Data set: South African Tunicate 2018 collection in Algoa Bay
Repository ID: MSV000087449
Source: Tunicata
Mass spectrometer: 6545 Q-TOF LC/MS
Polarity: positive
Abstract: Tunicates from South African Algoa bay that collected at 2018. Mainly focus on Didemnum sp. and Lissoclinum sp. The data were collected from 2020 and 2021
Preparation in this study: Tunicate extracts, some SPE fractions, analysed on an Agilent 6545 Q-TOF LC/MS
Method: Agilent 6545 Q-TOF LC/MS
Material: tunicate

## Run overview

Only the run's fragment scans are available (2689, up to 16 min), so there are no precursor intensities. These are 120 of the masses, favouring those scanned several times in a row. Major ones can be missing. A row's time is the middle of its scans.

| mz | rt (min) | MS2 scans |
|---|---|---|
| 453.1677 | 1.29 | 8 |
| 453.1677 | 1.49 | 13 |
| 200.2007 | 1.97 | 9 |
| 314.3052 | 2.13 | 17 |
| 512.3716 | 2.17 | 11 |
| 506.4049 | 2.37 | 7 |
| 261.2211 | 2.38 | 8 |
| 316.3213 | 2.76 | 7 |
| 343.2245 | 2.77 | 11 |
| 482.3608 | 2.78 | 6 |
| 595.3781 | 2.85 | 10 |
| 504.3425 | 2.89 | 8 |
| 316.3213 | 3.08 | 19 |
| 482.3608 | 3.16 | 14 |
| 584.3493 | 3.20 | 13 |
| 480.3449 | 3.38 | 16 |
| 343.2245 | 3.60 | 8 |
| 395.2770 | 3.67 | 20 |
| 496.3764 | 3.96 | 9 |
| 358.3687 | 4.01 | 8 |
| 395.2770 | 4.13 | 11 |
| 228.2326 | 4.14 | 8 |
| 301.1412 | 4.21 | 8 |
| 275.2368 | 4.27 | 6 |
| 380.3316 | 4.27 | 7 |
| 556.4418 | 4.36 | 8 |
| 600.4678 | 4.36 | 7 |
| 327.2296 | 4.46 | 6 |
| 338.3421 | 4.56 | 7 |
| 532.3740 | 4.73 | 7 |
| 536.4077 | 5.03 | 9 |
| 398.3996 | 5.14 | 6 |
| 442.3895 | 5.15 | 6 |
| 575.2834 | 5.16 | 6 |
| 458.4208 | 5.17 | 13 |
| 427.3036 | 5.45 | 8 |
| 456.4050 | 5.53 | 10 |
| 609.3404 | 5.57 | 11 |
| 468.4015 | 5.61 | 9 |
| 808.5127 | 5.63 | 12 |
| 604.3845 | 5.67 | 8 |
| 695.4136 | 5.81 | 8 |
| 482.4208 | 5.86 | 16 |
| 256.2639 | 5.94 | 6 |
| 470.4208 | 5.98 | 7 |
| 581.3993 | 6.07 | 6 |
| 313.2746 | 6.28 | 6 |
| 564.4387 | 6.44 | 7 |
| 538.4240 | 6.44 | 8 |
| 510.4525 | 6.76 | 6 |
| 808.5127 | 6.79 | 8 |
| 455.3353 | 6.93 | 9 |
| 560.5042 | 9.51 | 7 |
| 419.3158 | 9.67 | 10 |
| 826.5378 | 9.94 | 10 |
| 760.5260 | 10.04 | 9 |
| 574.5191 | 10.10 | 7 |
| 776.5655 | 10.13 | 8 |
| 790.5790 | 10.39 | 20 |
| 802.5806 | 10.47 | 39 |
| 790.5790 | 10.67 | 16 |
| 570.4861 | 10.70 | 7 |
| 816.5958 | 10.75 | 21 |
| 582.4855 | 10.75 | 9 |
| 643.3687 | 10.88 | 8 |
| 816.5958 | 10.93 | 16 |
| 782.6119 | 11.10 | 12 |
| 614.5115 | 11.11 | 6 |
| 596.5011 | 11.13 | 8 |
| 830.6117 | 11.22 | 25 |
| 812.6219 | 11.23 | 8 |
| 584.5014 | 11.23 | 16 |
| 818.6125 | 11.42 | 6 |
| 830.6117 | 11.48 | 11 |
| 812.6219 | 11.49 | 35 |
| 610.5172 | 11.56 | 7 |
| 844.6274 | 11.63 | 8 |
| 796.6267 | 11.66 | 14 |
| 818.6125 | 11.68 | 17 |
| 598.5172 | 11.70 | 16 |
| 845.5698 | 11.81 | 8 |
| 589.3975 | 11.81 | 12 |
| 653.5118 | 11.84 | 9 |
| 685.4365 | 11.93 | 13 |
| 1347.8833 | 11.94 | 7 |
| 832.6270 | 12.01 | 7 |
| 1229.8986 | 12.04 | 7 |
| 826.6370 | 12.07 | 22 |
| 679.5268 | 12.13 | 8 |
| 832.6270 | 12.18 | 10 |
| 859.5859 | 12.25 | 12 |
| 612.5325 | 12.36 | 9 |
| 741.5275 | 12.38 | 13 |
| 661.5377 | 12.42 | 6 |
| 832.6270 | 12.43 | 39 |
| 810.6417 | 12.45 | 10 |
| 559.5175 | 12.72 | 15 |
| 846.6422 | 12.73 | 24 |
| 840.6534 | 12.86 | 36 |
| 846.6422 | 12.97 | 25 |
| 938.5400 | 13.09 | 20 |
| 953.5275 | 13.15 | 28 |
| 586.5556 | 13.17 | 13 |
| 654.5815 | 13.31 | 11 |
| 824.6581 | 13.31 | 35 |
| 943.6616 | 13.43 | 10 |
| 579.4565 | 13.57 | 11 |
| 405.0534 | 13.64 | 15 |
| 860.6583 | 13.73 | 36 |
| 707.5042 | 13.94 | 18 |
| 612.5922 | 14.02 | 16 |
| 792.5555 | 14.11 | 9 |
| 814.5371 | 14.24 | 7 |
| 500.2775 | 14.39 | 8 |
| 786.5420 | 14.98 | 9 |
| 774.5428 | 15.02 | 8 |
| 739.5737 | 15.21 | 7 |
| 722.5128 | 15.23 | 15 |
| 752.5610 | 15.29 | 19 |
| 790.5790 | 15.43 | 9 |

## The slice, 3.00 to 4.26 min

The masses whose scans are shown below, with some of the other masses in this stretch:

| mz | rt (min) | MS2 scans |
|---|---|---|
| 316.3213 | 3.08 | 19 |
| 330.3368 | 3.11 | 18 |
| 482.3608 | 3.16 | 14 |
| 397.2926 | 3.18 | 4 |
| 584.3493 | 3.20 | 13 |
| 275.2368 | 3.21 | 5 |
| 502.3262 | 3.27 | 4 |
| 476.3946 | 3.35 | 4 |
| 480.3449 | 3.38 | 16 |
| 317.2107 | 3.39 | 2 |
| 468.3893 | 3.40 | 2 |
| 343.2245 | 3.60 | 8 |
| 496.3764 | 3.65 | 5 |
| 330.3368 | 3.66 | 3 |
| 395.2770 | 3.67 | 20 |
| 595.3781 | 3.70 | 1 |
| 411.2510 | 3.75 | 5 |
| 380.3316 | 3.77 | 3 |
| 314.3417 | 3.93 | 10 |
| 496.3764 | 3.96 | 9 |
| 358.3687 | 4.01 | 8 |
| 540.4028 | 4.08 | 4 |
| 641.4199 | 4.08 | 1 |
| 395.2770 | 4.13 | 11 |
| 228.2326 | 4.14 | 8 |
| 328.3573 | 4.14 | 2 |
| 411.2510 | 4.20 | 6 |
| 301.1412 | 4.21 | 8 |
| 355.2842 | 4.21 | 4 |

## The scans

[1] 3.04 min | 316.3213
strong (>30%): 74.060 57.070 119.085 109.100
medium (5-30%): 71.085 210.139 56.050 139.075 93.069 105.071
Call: Tentative composition C19H42NO2+.

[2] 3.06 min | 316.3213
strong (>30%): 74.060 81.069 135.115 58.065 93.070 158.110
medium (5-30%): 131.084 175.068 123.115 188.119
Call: Tentative composition C19H42NO2+.

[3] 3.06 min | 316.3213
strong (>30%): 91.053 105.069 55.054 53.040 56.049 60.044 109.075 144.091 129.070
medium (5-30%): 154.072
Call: Tentative composition C19H42NO2+. A better scan would help confirm this.

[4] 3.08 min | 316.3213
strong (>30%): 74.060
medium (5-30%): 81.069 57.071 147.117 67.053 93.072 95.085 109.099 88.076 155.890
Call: Tentative composition C19H42NO2+.

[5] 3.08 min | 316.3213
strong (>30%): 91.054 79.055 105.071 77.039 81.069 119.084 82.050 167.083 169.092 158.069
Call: Tentative composition C19H42NO2+.

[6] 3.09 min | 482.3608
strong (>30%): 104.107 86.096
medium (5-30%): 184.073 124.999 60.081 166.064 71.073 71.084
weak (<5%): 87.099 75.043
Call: Ion C24H53NO6P+, likely [M+H]+ of C24H52NO6P; structure open. (p = 0.95).
Peak assignments:
  166.064 C5H13NO3P+
  124.999 C2H6O4P+
  104.107 C5H14NO+
  86.096 C5H12N+
  75.043 C3H7O2+
  60.081 C3H10N+

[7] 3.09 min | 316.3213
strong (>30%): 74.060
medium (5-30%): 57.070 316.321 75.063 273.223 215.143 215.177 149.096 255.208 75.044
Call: Tentative composition C19H42NO2+. (p = 0.61).
Peak assignments:
  316.321 C19H42NO2+ (precursor)
  75.044 C3H7O2+
  74.060 C3H8NO+
  57.070 C4H9+

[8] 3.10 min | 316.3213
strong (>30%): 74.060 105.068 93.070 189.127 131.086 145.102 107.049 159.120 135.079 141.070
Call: Tentative composition C19H42NO2+.

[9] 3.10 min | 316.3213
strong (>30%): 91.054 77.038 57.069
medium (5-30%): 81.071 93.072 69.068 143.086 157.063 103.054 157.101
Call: Tentative composition C19H42NO2+.

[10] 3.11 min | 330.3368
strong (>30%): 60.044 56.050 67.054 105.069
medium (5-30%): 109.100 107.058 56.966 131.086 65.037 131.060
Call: Tentative composition C20H44NO2+.

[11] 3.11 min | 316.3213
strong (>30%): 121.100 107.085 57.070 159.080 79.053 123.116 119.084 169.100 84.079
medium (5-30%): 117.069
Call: Tentative composition C19H42NO2+.

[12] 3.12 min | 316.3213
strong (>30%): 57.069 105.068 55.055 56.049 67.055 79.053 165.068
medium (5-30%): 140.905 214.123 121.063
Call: Tentative composition C19H42NO2+.

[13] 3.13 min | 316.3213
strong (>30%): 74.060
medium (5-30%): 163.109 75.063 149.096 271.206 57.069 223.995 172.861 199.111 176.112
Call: Tentative composition C19H42NO2+. (p = 0.63).
Peak assignments:
  74.060 C3H8NO+
  57.069 C4H9+

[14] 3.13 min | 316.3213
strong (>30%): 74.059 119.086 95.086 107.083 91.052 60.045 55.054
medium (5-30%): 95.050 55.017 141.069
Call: Tentative composition C19H42NO2+.

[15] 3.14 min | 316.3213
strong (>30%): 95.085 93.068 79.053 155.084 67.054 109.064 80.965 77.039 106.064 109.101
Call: Tentative composition C19H42NO2+.

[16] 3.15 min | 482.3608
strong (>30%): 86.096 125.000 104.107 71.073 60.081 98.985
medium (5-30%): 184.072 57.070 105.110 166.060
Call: Ion C24H53NO6P+, likely [M+H]+ of C24H52NO6P; structure open. (p = 0.82).
Peak assignments:
  125.000 C2H6O4P+
  104.107 C5H14NO+
  98.985 H4O4P+
  86.096 C5H12N+
  60.081 C3H10N+
  57.070 C4H9+

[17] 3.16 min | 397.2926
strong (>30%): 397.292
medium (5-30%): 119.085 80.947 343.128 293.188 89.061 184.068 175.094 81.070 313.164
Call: Small ions: 119.085 C9H11+, 89.061 C4H9O2+, 81.070 C6H9+. Often a marker: 89.061 (polyethylene glycol unit); isomers are possible.

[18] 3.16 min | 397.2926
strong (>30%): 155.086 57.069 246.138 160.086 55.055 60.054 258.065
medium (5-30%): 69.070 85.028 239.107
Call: Small ions: 155.086 C12H11+, 85.028 C4H5O2+, 69.070 C5H9+, 55.055 C4H7+.

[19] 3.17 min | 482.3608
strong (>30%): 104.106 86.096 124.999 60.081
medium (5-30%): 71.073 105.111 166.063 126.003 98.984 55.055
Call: Ion C24H53NO6P+, likely [M+H]+ of C24H52NO6P; structure open. (p = 0.80).
Peak assignments:
  166.063 C5H13NO3P+
  124.999 C2H6O4P+
  104.106 C5H14NO+
  98.984 H4O4P+
  86.096 C5H12N+
  60.081 C3H10N+
  55.055 C4H7+

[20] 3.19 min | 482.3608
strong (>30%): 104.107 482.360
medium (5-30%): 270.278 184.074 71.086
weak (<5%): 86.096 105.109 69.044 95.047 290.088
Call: Likely the lipid LPC O-16:0 (C24H52NO6P, [M+H]+). (p = 0.82).
Peak assignments:
  482.360 C24H53NO6P+ (precursor)
  270.278 C17H36NO+
  104.107 C5H14NO+
  86.096 C5H12N+
  71.086 C5H11+

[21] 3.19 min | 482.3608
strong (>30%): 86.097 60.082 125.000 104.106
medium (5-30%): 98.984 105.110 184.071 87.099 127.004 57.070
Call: Ion C24H53NO6P+, likely [M+H]+ of C24H52NO6P; structure open. (p = 0.80). Class: Glycerophospholipids.
Peak assignments:
  125.000 C2H6O4P+
  104.106 C5H14NO+
  98.984 H4O4P+
  86.097 C5H12N+
  60.082 C3H10N+
  57.070 C4H9+

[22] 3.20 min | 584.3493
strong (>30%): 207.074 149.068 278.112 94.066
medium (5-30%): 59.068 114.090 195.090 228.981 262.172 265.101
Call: No annotation.

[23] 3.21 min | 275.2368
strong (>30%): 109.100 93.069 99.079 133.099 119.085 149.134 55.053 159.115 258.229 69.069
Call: Ion formula C19H31O+; adduct and structure open. Some main peaks are unassigned, so the spectrum may be mixed.

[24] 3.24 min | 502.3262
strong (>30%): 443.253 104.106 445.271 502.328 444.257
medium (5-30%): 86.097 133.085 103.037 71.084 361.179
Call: Tentatively the lipid LPC O-16:1 (C24H50NO6P, [M+Na]+).

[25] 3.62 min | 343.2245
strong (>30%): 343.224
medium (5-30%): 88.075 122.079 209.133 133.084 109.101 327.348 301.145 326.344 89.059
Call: Tentative composition C20H32NaO3+. A better scan would help confirm this.

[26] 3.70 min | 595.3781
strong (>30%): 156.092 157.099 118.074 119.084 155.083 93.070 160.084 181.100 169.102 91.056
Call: Small ions: 169.102 C13H13+, 93.070 C7H9+.

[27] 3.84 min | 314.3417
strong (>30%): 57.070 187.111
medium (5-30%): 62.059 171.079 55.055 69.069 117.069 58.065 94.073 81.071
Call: Ion formula C20H44NO+; adduct and structure open. (p = 0.91).
Peak assignments:
  81.071 C6H9+
  69.069 C5H9+
  58.065 C3H8N+
  57.070 C4H9+
  55.055 C4H7+

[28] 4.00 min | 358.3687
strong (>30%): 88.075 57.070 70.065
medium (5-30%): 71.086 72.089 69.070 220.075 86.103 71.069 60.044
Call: Ion formula C22H48NO2+; adduct and structure open. (p = 1.00).
Peak assignments:
  71.086 C5H11+
  69.070 C5H9+
  57.070 C4H9+

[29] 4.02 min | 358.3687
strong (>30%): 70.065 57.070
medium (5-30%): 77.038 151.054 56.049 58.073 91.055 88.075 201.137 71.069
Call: Ion formula C22H48NO2+; adduct and structure open. (p = 1.00).
Peak assignments:
  57.070 C4H9+

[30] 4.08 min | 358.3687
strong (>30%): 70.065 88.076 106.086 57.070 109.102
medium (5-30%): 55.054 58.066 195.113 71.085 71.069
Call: Ion formula C22H48NO2+; adduct and structure open. (p = 1.00).
Peak assignments:
  109.102 C8H13+
  71.085 C5H11+
  57.070 C4H9+
  55.054 C4H7+

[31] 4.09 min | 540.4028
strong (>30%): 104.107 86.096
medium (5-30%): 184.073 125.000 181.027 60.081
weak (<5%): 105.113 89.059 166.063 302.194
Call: Ion C27H59NO7P+, likely [M+H]+ of C27H58NO7P; structure open. (p = 0.95).
Candidates for C27H58NO7P [M+H]+, with the chance of each:
  CCCCCCCCCCCCCCCCC(COCC(O)COP(=O)([O-])OCC[N+](C)(C)C)OC (in silico), p=0.12
  CCCCCCCCCCCCCCCCCC(O)COCC(O)COP(=O)([O-])OCC[N+](C)(C)C (in silico), p=0.04
  something else, p=0.84
Peak assignments:
  166.063 C5H13NO3P+
  125.000 C2H6O4P+
  104.107 C5H14NO+
  86.096 C5H12N+
  60.081 C3H10N+

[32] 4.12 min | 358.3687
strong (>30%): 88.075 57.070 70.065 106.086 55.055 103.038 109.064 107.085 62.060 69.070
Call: Ion formula C22H48NO2+; adduct and structure open. (p = 0.97).
Peak assignments:
  107.085 C8H11+
  106.086 C4H12NO2+
  88.075 C4H10NO+
  70.065 C4H8N+
  69.070 C5H9+
  62.060 C2H8NO+
  57.070 C4H9+
  55.055 C4H7+

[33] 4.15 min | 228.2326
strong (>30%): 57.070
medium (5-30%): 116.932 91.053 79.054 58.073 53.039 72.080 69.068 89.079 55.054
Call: Ion formula C14H30NO+; adduct and structure open. (p = 0.95).
Candidates for C14H29NO [M+H]+, with the chance of each:
  Tetradecanamide, CCCCCCCCCCCCCC(N)=O, p=0.43
  NN-Dimethyllauramide, CCCCCCCCCCCC(=O)N(C)C, p=0.04
  CC(=O)NCCCCCCCCCC(C)C (in silico), p=0.04
  something else, p=0.49
Peak assignments:
  79.054 C6H7+
  72.080 C4H10N+
  57.070 C4H9+
  55.054 C4H7+
  53.039 C4H5+

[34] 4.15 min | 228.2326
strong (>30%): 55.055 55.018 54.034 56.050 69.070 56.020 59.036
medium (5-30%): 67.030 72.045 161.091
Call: Ion formula C14H30NO+; adduct and structure open. (p = 0.93).
Peak assignments:
  72.045 C3H6NO+
  69.070 C5H9+
  56.050 C3H6N+
  55.055 C4H7+
  55.018 C3H3O+
  54.034 C3H4N+

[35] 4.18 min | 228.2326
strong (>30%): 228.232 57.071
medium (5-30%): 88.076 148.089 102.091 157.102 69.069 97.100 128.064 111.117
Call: [M+H]+ of C14H29NO; a weak lead is Tetradecanamide, CCCCCCCCCCCCCC(N)=O or something close to it. (p = 0.57).
Peak assignments:
  228.232 C14H30NO+ (precursor)
  111.117 C8H15+
  102.091 C5H12NO+
  97.100 C7H13+
  88.076 C4H10NO+
  69.069 C5H9+
  57.071 C4H9+

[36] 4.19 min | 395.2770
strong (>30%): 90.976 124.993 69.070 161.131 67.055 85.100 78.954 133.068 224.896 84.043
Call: Small ions: 69.070 C5H9+, 67.055 C5H7+.

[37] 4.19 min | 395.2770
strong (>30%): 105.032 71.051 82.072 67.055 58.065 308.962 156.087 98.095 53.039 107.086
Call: Small ions: 107.086 C8H11+, 58.065 C3H8N+, 53.039 C4H5+.

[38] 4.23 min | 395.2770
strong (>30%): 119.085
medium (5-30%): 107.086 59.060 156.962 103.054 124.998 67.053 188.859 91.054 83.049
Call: Small ions: 119.085 C9H11+, 107.086 C8H11+, 103.054 C8H7+, 91.054 C7H7+, 59.060 C2H7N2+.

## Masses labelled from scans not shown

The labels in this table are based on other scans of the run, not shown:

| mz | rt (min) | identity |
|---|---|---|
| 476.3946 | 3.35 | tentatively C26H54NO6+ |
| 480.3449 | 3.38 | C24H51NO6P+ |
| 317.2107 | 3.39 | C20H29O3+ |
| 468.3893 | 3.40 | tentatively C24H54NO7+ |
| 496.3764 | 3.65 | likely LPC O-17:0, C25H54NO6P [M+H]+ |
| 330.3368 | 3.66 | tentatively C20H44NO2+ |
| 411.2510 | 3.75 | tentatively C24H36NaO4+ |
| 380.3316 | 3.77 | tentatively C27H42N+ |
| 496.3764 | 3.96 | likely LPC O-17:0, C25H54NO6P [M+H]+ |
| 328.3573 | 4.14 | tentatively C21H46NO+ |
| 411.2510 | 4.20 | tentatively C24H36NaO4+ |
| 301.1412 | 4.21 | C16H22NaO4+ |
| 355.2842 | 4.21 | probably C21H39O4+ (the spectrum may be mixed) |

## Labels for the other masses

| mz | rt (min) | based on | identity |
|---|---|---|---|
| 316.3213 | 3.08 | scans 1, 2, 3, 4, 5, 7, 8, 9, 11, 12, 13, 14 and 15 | tentatively C19H42NO2+ |
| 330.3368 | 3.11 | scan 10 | tentatively C20H44NO2+ |
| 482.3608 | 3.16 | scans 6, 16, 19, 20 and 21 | likely LPC O-16:0, C24H52NO6P [M+H]+ |
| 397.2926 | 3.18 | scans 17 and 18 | unassigned |
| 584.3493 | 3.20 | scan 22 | unassigned |
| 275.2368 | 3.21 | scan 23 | probably C19H31O+ (the spectrum may be mixed) |
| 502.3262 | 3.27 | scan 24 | tentatively LPC O-16:1, C24H50NO6P [M+Na]+ |
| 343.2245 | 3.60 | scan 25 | tentatively C20H32NaO3+ |
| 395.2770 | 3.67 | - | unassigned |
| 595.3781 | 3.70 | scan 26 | unassigned |
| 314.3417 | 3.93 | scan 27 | C20H44NO+ |
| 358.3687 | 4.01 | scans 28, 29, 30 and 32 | C22H48NO2+ |
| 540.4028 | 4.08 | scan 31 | probably C27H58NO7P [M+H]+ |
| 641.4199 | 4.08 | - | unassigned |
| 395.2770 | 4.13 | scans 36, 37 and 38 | unassigned |
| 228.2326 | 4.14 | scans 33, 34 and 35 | tentatively Tetradecanamide or an isomer, C14H29NO [M+H]+, usually a lab contaminant |